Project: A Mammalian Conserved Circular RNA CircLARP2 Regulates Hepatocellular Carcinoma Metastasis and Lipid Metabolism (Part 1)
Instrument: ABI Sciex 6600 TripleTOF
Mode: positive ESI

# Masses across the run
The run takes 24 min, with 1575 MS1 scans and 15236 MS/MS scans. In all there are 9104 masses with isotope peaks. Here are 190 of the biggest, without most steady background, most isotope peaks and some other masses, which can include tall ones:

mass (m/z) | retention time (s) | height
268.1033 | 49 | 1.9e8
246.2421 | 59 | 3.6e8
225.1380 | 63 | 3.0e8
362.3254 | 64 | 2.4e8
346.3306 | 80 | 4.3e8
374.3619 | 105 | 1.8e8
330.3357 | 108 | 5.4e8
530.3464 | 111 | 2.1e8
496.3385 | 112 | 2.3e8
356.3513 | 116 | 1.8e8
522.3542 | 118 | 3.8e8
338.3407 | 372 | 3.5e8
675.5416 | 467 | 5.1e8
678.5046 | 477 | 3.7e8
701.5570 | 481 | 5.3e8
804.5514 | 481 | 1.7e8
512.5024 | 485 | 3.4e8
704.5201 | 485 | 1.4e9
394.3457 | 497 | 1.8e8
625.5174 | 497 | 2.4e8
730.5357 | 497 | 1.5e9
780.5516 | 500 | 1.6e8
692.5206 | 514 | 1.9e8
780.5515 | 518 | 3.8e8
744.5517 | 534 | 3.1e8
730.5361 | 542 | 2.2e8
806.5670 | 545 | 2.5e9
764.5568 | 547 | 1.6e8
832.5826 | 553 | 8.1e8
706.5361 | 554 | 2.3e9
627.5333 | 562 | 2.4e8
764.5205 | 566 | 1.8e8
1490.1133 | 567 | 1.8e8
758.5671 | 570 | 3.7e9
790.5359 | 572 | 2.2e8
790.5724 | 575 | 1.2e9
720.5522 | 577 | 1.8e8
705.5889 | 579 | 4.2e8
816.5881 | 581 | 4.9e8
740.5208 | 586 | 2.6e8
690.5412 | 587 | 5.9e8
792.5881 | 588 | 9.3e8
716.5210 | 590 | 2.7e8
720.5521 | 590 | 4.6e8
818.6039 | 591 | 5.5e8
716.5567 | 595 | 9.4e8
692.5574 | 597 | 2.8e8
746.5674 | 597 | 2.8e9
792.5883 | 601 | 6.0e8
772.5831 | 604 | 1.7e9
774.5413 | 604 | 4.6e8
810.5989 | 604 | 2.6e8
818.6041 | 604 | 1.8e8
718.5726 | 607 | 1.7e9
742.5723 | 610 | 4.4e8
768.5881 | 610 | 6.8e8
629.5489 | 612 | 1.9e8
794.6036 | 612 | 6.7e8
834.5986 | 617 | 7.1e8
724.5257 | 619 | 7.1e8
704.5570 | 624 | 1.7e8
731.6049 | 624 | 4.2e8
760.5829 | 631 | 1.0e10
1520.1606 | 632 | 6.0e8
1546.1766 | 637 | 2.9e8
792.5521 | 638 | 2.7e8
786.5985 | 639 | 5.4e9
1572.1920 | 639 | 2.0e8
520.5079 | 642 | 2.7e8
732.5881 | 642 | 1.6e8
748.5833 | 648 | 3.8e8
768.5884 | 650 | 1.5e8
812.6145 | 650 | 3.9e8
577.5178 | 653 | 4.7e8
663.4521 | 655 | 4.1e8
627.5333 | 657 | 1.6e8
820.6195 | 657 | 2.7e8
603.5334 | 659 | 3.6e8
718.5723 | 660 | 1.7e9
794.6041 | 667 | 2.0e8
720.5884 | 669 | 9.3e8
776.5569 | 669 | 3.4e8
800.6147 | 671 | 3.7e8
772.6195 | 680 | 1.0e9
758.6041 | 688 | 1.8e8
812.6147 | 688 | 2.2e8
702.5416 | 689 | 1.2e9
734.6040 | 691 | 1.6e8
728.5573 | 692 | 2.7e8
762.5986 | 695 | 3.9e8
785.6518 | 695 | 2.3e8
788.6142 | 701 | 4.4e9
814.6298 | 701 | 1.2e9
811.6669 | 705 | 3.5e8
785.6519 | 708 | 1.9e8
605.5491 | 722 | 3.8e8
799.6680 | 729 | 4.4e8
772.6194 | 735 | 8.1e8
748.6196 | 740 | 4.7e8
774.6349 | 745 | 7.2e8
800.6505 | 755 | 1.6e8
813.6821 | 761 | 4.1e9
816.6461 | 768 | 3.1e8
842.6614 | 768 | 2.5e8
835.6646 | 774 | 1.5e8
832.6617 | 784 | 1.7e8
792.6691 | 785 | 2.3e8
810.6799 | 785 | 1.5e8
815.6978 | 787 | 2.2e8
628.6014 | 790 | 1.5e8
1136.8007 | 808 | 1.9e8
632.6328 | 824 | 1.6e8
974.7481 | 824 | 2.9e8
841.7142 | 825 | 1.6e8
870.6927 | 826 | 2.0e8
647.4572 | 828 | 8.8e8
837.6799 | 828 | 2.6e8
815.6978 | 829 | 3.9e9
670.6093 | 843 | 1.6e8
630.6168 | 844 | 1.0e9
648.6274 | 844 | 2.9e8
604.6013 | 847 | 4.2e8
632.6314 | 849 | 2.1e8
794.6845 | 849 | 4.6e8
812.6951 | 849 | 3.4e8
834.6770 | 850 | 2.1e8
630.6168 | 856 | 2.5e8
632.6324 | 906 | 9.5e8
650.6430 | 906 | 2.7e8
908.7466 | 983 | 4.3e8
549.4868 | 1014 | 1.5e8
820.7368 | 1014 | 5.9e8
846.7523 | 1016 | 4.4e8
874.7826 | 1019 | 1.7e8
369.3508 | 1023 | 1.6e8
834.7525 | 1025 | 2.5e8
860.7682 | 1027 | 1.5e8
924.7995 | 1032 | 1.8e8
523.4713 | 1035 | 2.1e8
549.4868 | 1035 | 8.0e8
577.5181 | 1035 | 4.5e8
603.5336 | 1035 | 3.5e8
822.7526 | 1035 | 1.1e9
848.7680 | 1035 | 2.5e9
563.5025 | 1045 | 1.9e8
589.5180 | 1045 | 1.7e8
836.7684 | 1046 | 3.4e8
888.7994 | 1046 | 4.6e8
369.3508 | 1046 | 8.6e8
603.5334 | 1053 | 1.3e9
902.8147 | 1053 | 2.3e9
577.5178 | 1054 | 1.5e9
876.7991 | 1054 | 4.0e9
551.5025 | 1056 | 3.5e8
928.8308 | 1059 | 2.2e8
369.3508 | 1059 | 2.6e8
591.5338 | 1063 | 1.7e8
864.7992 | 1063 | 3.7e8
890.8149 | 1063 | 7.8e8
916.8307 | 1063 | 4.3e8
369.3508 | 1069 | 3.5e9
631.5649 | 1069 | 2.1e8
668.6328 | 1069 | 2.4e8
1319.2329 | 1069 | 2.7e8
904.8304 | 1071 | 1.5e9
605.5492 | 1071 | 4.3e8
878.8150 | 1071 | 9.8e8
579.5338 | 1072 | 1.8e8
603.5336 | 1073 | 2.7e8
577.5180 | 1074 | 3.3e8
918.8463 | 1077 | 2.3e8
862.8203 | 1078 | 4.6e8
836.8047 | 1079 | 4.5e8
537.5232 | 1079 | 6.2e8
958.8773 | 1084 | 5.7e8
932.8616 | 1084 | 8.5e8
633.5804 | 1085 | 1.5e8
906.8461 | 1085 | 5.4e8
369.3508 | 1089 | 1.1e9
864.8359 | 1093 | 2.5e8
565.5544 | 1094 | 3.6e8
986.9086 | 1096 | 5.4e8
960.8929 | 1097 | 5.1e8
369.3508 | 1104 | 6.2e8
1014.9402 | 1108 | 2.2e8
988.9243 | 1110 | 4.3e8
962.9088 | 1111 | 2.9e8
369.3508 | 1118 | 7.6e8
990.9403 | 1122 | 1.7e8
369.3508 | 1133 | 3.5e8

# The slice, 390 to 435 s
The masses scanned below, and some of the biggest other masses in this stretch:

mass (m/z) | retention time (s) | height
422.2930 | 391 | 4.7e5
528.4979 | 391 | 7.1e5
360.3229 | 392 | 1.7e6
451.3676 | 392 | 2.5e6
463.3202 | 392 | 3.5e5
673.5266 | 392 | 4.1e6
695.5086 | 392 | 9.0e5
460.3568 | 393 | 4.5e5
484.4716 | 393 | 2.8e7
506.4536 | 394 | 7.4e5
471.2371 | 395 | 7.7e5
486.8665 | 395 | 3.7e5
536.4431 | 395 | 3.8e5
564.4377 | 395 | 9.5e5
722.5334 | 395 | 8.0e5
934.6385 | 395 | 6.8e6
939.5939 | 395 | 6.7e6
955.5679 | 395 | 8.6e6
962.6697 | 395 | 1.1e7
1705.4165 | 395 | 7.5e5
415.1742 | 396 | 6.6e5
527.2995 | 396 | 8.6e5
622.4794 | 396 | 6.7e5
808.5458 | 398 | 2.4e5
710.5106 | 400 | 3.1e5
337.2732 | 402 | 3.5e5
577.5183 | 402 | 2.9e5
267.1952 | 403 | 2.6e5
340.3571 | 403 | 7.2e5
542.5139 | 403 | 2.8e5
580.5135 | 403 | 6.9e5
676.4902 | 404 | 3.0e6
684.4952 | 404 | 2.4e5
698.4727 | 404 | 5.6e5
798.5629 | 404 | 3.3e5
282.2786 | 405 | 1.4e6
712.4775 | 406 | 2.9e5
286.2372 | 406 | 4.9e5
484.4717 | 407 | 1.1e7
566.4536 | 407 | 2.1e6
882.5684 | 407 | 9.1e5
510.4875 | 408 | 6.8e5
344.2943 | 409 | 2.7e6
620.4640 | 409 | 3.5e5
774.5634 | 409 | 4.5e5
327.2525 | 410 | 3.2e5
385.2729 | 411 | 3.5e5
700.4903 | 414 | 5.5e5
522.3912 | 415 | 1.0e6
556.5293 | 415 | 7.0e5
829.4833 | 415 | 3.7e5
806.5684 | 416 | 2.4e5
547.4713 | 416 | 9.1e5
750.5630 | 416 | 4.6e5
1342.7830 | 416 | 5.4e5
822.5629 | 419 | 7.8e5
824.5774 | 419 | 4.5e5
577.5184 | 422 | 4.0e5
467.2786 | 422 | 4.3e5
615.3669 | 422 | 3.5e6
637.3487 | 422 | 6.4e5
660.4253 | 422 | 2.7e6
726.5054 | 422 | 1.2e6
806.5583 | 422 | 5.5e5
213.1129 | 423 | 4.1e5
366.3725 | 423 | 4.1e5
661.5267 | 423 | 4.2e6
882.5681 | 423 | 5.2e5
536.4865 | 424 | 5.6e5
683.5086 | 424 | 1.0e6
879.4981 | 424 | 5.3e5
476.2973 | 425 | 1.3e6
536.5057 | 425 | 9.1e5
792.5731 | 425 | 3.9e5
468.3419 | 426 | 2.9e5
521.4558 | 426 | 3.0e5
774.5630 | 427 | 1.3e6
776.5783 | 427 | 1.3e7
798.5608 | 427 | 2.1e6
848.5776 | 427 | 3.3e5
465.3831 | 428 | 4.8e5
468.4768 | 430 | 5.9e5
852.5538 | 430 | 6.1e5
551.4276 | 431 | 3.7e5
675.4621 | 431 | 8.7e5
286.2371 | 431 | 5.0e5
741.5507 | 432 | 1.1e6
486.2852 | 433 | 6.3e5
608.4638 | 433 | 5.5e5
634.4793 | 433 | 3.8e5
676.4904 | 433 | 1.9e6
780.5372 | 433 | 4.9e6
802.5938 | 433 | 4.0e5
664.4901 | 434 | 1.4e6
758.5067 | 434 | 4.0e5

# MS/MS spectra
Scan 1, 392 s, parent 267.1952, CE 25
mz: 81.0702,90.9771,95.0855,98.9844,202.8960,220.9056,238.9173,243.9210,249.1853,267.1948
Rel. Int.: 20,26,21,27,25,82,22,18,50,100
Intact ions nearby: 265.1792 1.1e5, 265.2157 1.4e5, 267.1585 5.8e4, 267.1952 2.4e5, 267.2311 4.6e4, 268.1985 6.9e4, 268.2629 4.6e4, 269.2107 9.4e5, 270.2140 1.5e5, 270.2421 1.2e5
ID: Neutral losses: H2O to 249.1853. The ion is C16H27O3+.

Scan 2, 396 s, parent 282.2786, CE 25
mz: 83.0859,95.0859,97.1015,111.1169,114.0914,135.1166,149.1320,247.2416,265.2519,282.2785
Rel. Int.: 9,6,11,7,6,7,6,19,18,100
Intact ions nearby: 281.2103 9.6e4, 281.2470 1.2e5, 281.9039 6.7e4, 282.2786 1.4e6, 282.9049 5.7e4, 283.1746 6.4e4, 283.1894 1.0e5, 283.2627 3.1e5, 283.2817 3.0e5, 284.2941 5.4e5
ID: Neutral losses: NH3 to 265.2519, H2O + NH3 to 247.2416. C18H36NO+; most likely C18H35NO as [M+H]+. No structure assigned.

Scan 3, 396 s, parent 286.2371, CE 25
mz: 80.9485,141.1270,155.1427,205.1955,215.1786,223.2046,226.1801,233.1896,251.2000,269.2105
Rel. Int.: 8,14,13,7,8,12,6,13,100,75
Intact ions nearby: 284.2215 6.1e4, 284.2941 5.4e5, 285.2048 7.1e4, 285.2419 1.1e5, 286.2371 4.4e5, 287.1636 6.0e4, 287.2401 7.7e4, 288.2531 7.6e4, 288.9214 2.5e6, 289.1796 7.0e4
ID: Neutral losses: NH3 to 269.2105, H2O + NH3 to 251.2000. C16H32NO3+; most likely C16H28O3 as [M+NH4]+. No structure assigned.

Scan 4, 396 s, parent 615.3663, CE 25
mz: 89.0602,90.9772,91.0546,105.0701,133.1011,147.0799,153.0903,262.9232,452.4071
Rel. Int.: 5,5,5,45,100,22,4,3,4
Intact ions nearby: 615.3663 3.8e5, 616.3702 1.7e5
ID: By mass alone: 133.1011 C10H13+, 105.0701 C8H9+.

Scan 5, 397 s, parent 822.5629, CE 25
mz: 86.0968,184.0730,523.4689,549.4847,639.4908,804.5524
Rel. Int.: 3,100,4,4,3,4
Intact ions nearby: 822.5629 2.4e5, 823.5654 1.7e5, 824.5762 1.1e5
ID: Likely the lipid PC 38:6;O (C46H80NO9P, [M+H]+).

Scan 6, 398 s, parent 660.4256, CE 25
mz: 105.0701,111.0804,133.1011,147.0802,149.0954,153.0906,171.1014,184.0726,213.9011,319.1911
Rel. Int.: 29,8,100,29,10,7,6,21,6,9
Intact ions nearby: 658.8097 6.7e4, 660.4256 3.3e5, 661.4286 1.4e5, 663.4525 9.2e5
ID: By mass alone: 171.1014 C9H15O3+, 147.0802 C10H11O+, 133.1011 C10H13+, 111.0804 C7H11O+, 105.0701 C8H9+. Formula candidates: C41H58NO6+ 0.33.

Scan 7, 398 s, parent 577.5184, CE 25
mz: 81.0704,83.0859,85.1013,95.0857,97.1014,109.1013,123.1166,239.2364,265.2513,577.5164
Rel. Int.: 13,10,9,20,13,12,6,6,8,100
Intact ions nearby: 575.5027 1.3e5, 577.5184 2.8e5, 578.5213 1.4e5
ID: The ion is C37H69O4+. Likely class: Glycerolipids.

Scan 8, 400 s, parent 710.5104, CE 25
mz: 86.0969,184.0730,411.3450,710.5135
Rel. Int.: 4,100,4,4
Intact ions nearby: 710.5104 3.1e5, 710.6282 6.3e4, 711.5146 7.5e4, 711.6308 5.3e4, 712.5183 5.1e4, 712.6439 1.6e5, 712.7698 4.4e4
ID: ether phosphatidylcholine; PC O-32:5; C40H72NO7P; [M+H]+. Only the total of carbons and double bonds is known.

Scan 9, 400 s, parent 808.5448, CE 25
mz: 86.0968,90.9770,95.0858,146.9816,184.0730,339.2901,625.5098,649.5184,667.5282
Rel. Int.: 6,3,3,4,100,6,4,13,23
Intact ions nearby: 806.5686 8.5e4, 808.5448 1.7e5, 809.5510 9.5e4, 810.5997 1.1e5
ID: Neutral losses: C2H8NO4P to 667.5282. Tentative composition C45H79NO9P+.

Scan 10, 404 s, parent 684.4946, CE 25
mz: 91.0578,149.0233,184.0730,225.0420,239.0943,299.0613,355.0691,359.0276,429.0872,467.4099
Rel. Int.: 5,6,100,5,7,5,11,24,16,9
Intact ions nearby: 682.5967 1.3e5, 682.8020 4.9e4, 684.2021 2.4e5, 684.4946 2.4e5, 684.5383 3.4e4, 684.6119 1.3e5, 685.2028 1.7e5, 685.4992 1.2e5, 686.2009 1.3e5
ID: A weak lead: LPC 30:4, C38H70NO7P, [M+H]+. The spectrum may be mixed.

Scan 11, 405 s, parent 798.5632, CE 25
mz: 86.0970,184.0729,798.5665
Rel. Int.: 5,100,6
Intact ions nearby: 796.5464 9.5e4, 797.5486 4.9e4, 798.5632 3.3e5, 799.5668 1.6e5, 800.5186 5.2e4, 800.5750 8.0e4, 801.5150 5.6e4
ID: Lipid PC 36:4;O (C44H80NO9P, [M+H]+); chains and positions are not fixed.

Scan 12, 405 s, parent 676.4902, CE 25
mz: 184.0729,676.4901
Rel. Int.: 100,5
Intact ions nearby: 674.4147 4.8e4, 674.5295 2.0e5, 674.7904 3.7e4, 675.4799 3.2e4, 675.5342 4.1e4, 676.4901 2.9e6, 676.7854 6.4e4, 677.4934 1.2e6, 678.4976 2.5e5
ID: Lipid PC 28:1 (C36H70NO8P, [M+H]+); chains and positions are not fixed.

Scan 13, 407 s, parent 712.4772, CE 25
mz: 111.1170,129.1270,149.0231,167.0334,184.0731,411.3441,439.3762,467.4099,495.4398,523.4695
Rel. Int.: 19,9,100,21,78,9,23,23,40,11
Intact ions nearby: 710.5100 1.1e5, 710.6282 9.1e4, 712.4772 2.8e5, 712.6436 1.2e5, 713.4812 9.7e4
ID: By mass alone: 149.0231 C8H5O3+, 111.1170 C8H15+.

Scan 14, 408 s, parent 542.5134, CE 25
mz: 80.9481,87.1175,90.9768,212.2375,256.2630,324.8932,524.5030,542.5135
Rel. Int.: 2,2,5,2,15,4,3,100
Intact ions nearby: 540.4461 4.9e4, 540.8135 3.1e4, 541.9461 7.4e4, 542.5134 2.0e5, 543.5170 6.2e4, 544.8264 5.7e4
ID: The ion is C33H68NO4+.

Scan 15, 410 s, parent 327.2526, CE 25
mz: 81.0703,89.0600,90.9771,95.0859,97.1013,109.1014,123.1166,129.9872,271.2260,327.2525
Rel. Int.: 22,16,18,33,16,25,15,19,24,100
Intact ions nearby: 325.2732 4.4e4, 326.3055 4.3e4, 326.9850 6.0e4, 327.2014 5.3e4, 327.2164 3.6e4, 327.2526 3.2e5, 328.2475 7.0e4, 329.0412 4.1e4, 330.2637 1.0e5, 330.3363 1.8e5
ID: The ion is C19H35O4+.

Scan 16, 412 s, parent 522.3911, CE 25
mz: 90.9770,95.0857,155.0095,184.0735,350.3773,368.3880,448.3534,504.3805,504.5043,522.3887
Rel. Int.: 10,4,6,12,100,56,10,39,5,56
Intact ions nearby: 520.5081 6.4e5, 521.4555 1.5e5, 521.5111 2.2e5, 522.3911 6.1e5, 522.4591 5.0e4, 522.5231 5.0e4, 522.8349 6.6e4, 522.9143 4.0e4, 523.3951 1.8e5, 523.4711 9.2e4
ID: [M+H]+ of C27H56NO6P. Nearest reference: LPE O-22:1; the fit is partial. Belongs to ether lysophosphatidylethanolamine.

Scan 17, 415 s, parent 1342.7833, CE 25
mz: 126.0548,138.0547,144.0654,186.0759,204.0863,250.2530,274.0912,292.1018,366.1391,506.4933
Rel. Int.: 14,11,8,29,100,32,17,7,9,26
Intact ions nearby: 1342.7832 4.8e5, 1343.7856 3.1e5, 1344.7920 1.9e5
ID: C64H116N3O26+; most likely C64H115N3O26 as [M+H]+. No structure assigned. Likely class: Sphingolipids.
Ranked candidates for C64H115N3O26 [M+H]+: CCCCCCCCCCCCC=CC(O)C(COC1OC(CO)C(OC2OC(CO)C(OC3OC(CO)C(O)C(O)C3NC(C)=O)C(OC3(C(=O)O)CC(O)C(NC(C)=O)C(C(O)C(O)CO)O3)C2O)C(O)C1O)NC(=O)CCCCCCCCCCCCCCC (in silico) 8%; GM2 d18:1/15:0, CCCCCCCCCCCCCC=CC(O)C(COC1OC(CO)C(OC2OC(CO)C(OC3OC(CO)C(O)C(O)C3NC(C)=O)C(OC3(C(=O)O)CC(O)C(NC(C)=O)C(C(O)C(O)CO)O3)C2O)C(O)C1O)NC(=O)CCCCCCCCCCCCCC 4%; not listed 88%

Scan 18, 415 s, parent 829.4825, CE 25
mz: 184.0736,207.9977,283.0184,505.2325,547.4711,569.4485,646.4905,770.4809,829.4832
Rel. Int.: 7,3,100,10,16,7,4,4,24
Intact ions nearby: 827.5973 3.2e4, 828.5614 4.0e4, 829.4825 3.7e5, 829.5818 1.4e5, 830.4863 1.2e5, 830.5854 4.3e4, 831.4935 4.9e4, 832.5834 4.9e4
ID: Lipid PI 32:2 (C41H75O13P, [M+Na]+); chains and positions are not fixed.

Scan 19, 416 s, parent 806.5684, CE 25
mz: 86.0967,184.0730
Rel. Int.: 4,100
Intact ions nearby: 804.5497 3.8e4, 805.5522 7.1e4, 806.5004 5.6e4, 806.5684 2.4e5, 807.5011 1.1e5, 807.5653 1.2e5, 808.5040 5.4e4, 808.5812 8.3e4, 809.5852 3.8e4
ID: Level 3: PC 38:6 | C46H80NO8P | [M+H]+.

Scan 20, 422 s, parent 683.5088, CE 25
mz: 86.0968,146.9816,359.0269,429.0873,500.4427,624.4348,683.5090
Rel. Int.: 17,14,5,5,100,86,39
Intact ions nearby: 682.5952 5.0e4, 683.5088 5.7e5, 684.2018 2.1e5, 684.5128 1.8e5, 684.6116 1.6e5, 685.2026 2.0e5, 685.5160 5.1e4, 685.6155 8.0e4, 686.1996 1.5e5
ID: C36H73N2NaO6P+; most likely C36H73N2O6P as [M+Na]+. No structure assigned. Likely class: Sphingolipids.

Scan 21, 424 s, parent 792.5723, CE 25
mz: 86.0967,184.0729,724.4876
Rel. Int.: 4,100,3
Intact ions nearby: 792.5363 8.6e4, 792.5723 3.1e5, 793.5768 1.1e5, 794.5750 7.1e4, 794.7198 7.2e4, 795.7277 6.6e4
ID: Lipid PC 34:1;O2 (C42H82NO10P, [M+H]+); chains and positions are not fixed.

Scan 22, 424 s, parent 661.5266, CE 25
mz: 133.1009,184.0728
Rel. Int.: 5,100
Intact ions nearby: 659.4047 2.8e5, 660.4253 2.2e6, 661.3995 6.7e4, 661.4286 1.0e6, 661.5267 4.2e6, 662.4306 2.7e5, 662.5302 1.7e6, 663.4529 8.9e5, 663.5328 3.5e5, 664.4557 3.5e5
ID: Elutes with scan 20, and the two masses fit one molecule, C36H73N2O6P, as [M+Na]+ there and [M+H]+ here. Fragments are those of a sphingomyelin. Mass fits SM 31:1;O2, C36H73N2O6P, as [M+H]+.

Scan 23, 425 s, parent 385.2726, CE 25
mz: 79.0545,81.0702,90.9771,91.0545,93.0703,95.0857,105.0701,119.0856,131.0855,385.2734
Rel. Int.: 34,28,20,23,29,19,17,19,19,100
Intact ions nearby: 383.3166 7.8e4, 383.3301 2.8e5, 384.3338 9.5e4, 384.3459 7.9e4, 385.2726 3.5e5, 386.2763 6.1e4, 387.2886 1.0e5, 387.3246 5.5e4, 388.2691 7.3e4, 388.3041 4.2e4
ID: The ion is C25H37O3+. May be an in-source fragment.

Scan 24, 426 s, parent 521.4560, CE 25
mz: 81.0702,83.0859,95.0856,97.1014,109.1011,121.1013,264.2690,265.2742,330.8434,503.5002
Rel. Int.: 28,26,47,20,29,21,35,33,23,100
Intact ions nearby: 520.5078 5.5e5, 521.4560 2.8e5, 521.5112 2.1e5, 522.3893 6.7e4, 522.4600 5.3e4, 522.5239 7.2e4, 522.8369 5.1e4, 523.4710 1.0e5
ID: By mass alone: 121.1013 C9H13+, 109.1011 C8H13+, 95.0856 C7H11+, 83.0859 C6H11+, 81.0702 C6H9+.

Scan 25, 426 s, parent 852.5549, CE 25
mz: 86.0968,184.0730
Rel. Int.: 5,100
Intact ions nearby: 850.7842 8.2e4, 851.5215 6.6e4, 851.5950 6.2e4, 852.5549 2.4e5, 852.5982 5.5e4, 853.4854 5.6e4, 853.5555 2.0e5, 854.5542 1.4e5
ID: Level 3: PC 42:11 | C50H78NO8P | [M+H]+.

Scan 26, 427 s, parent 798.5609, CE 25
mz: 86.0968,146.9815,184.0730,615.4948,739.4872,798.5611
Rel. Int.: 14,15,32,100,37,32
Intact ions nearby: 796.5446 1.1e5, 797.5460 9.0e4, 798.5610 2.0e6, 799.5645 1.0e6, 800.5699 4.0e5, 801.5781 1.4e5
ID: C42H82NNaO9P+; most likely C42H82NO9P as [M+Na]+. No structure assigned.

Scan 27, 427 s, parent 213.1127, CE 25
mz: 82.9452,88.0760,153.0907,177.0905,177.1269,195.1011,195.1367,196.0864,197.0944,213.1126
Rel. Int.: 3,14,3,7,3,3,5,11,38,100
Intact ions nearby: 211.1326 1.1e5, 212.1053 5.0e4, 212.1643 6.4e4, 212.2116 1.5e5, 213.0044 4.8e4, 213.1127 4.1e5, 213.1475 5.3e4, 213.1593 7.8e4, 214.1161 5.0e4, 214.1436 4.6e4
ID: Neutral losses: NH3 to 196.0864. C12H13N4+; most likely C12H12N4 as [M+H]+. No structure assigned.
Ranked candidates for C12H12N4 [M+H]+: carbazole-3,6,9-triamine, Nc1ccc2c(c1)c1cc(N)ccc1n2N 13%; carbazole-2,7,9-triamine, Nc1ccc2c3ccc(N)cc3n(N)c2c1 10%; 5,10-dihydrophenazine-2,8-diamine, Nc1ccc2c(c1)Nc1cc(N)ccc1N2 5%; biphenylene-2,3,6,7-tetramine, Nc1cc2c(cc1N)-c1cc(N)c(N)cc1-2 5%; not listed 67%

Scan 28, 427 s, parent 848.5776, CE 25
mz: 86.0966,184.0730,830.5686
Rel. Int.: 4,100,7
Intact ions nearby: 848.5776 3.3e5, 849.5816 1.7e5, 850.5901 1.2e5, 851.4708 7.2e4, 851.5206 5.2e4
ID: C48H83NO9P+; most likely C48H82NO9P as [M+H]+. No structure assigned.

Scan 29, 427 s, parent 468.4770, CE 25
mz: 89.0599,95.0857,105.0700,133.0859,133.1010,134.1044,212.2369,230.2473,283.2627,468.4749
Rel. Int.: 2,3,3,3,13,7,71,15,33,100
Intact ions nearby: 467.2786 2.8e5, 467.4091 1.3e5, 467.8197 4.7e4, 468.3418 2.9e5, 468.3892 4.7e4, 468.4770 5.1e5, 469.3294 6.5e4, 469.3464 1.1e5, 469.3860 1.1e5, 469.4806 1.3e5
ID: By mass alone: 133.1010 C10H13+. Formula candidates: C30H62NO2+ 0.87. The first would be C30H61NO2 as [M+H]+.

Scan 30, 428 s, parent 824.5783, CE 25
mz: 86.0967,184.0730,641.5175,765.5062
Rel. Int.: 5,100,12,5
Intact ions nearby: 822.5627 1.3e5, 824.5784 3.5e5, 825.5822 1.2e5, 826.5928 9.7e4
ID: Tentative composition C44H84NNaO9P+. Another ion of the same compound would help confirm this.

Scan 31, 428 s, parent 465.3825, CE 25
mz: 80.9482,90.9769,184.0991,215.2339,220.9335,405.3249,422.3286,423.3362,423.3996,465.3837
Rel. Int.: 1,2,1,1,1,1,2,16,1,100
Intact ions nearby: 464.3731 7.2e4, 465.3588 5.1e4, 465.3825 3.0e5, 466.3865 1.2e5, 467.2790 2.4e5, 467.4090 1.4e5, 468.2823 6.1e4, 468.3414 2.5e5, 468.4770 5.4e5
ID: Neutral losses: C3H6 to 423.3362. Formula candidates: C31H49N2O+ 0.52. The first would be C31H48N2O as [M+H]+.

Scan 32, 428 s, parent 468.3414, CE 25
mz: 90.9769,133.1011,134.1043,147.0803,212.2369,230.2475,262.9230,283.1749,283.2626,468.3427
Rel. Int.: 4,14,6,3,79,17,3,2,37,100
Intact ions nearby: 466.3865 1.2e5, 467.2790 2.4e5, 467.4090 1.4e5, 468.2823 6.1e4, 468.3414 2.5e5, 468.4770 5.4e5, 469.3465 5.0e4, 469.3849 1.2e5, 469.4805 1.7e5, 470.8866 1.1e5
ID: By mass alone: 133.1011 C10H13+. Formula candidates: C25H46N3O5+ 0.18. The spectrum may be mixed.

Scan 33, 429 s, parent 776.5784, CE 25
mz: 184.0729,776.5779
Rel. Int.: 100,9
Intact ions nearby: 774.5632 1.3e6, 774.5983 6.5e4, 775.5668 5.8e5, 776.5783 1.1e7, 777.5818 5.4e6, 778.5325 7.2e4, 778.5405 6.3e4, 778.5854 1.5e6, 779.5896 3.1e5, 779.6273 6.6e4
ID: Comes out with scan 26, and the two masses fit one molecule, C42H82NO9P, as [M+Na]+ there and [M+H]+ here. So this ion is probably C42H83NO9P+.

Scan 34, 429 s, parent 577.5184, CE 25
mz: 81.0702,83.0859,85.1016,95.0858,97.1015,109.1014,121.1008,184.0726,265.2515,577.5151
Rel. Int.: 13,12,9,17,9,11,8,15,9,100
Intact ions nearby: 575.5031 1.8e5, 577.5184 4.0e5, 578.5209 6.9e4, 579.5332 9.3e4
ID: By mass alone: 109.1014 C8H13+, 97.1015 C7H13+, 95.0858 C7H11+, 83.0859 C6H11+, 81.0702 C6H9+.

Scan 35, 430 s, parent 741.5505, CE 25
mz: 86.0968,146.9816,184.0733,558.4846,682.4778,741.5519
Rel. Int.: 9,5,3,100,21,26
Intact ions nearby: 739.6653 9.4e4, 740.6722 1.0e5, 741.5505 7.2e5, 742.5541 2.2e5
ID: C39H79N2NaO7P+; most likely C39H79N2O7P as [M+Na]+. No structure assigned. Likely class: Sphingolipids.

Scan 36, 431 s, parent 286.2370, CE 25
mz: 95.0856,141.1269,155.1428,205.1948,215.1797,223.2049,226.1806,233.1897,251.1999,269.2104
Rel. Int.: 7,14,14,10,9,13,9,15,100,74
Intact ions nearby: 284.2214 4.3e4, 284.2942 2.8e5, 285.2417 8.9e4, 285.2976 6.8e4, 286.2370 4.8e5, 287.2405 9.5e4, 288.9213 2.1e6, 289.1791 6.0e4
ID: Neutral losses: NH3 to 269.2104, H2O + NH3 to 251.1999. C16H32NO3+; most likely C16H28O3 as [M+NH4]+. No structure assigned.

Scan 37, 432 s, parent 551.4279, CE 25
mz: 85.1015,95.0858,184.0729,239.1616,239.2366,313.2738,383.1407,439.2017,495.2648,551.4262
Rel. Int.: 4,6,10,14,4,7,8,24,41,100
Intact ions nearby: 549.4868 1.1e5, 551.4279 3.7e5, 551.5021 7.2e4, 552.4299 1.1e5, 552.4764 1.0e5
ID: By mass alone: 95.0858 C7H11+, 85.1015 C6H13+.

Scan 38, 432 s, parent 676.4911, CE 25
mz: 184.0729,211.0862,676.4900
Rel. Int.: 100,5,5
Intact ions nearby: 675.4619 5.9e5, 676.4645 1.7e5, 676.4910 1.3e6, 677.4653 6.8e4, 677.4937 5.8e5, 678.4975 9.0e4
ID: [M+H]+ of PC 28:1, C36H70NO8P (rule-based lipid annotation).

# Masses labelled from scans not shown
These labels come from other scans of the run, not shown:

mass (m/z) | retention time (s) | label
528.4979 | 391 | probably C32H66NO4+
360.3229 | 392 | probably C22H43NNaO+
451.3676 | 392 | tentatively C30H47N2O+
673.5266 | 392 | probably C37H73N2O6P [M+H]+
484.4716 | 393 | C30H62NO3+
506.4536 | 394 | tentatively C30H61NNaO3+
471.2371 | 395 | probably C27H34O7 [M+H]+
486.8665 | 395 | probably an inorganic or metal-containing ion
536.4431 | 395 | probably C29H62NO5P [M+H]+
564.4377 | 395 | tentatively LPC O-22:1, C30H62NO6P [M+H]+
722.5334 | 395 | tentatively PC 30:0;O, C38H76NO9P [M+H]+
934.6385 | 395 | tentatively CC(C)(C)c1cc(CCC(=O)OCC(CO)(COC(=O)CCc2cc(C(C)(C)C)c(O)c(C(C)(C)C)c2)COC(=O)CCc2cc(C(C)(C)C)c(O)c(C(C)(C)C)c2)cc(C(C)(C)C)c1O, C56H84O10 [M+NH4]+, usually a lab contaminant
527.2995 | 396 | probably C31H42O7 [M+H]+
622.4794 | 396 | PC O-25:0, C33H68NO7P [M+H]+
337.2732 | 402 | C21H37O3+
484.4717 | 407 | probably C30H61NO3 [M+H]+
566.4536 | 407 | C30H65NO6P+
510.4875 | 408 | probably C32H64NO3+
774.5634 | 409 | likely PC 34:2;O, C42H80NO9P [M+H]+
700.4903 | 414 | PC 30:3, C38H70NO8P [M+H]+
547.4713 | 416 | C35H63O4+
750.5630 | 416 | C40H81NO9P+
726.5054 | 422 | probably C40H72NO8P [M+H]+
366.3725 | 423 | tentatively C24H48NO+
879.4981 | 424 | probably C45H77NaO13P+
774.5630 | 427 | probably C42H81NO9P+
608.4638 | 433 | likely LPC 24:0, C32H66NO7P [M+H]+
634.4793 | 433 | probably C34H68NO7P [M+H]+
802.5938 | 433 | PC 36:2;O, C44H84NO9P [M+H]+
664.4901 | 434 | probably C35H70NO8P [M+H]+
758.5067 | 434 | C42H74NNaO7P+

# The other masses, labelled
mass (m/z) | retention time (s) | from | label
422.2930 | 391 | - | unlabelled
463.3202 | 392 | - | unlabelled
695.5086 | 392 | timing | probably [M+Na]+ of the molecule that gives 673.5266 (C37H73N2O6P)
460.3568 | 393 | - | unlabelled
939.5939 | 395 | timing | probably [M+Na]+ of the molecule that gives 934.6385 (C56H84O10), usually a lab contaminant
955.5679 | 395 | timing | probably [M+K]+ of the molecule that gives 934.6385 (C56H84O10), usually a lab contaminant
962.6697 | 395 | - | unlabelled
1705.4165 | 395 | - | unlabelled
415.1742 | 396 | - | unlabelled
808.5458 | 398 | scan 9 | tentatively C45H79NO9P+
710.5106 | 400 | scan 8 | PC O-32:5, C40H72NO7P [M+H]+
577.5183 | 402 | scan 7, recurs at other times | C37H69O4+ (perhaps background, or a peak's tail)
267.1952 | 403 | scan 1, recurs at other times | probably C16H27O3+ (perhaps background, or a peak's tail)
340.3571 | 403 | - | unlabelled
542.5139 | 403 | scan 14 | C33H68NO4+
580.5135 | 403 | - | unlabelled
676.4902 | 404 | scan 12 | PC 28:1, C36H70NO8P [M+H]+
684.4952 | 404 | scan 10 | tentatively LPC 30:4, C38H70NO7P [M+H]+ (the spectrum may be mixed)
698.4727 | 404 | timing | probably [M+Na]+ of the molecule that gives 676.4902 (PC 28:1)
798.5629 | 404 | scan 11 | PC 36:4;O, C44H80NO9P [M+H]+
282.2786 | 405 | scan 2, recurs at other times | probably C18H35NO [M+H]+ (perhaps background, or a peak's tail)
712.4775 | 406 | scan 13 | unlabelled
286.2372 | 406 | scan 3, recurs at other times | probably C16H28O3 [M+NH4]+ (perhaps background, or a peak's tail)
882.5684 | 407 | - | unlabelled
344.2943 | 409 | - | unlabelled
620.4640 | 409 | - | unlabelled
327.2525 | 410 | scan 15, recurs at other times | C19H35O4+ (perhaps background, or a peak's tail)
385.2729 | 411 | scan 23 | C25H37O3+
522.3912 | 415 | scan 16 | tentatively LPE O-22:1 or an isomer, C27H56NO6P [M+H]+
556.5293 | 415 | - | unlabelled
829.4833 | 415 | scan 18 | PI 32:2, C41H75O13P [M+Na]+
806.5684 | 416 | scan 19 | PC 38:6, C46H80NO8P [M+H]+
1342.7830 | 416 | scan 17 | probably C64H115N3O26 [M+H]+
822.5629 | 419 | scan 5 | likely PC 38:6;O, C46H80NO9P [M+H]+
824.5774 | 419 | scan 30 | tentatively C44H84NNaO9P+
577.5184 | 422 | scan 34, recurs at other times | unlabelled (perhaps background, or a peak's tail)
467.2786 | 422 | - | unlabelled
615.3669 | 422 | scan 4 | unlabelled
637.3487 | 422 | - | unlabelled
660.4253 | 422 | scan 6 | unlabelled
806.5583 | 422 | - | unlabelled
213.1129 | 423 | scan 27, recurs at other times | probably C12H12N4 [M+H]+ (perhaps background, or a peak's tail)
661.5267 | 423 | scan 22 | SM 31:1;O2, C36H73N2O6P [M+H]+
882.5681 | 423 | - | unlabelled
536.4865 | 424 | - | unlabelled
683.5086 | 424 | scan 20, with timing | probably [M+Na]+ of the molecule that gives 661.5267 (SM 31:1;O2)
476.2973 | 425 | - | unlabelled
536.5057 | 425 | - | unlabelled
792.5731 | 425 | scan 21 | PC 34:1;O2, C42H82NO10P [M+H]+
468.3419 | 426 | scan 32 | unlabelled
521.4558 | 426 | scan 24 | unlabelled
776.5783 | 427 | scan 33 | probably C42H82NO9P [M+H]+
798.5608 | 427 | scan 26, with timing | probably [M+Na]+ of the molecule that gives 776.5783 (C42H82NO9P)
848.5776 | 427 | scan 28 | probably C48H82NO9P [M+H]+
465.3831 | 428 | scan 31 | unlabelled
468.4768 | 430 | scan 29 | unlabelled
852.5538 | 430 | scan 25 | PC 42:11, C50H78NO8P [M+H]+
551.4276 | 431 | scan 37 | unlabelled
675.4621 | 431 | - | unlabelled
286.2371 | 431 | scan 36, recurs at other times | probably C16H28O3 [M+NH4]+ (perhaps background, or a peak's tail)
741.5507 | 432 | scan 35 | probably C39H79N2O7P [M+Na]+
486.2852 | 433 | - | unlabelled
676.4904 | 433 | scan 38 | PC 28:1, C36H70NO8P [M+H]+
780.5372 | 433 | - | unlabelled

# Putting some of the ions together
- At 392 s, 2 masses probably come from one molecule, C37H73N2O6P: 673.5266 [M+H]+ and 695.5086 [M+Na]+.
- At 395 s, 3 masses probably come from one molecule, tentatively CC(C)(C)c1cc(CCC(=O)OCC(CO)(COC(=O)CCc2cc(C(C)(C)C)c(O)c(C(C)(C)C)c2)COC(=O)CCc2cc(C(C)(C)C)c(O)c(C(C)(C)C)c2)cc(C(C)(C)C)c1O (C56H84O10), usually a lab contaminant: 934.6385 [M+NH4]+, 939.5939 [M+Na]+ and 955.5679 [M+K]+.
- At 404 s, 2 masses probably come from one molecule, PC 28:1 (C36H70NO8P): 676.4902 [M+H]+ and 698.4727 [M+Na]+.
- At 423 s, 2 masses probably come from one molecule, SM 31:1;O2 (C36H73N2O6P): 661.5267 [M+H]+ and 683.5086 [M+Na]+.
- At 427 s, 2 masses probably come from one molecule, C42H82NO9P: 776.5783 [M+H]+ and 798.5608 [M+Na]+.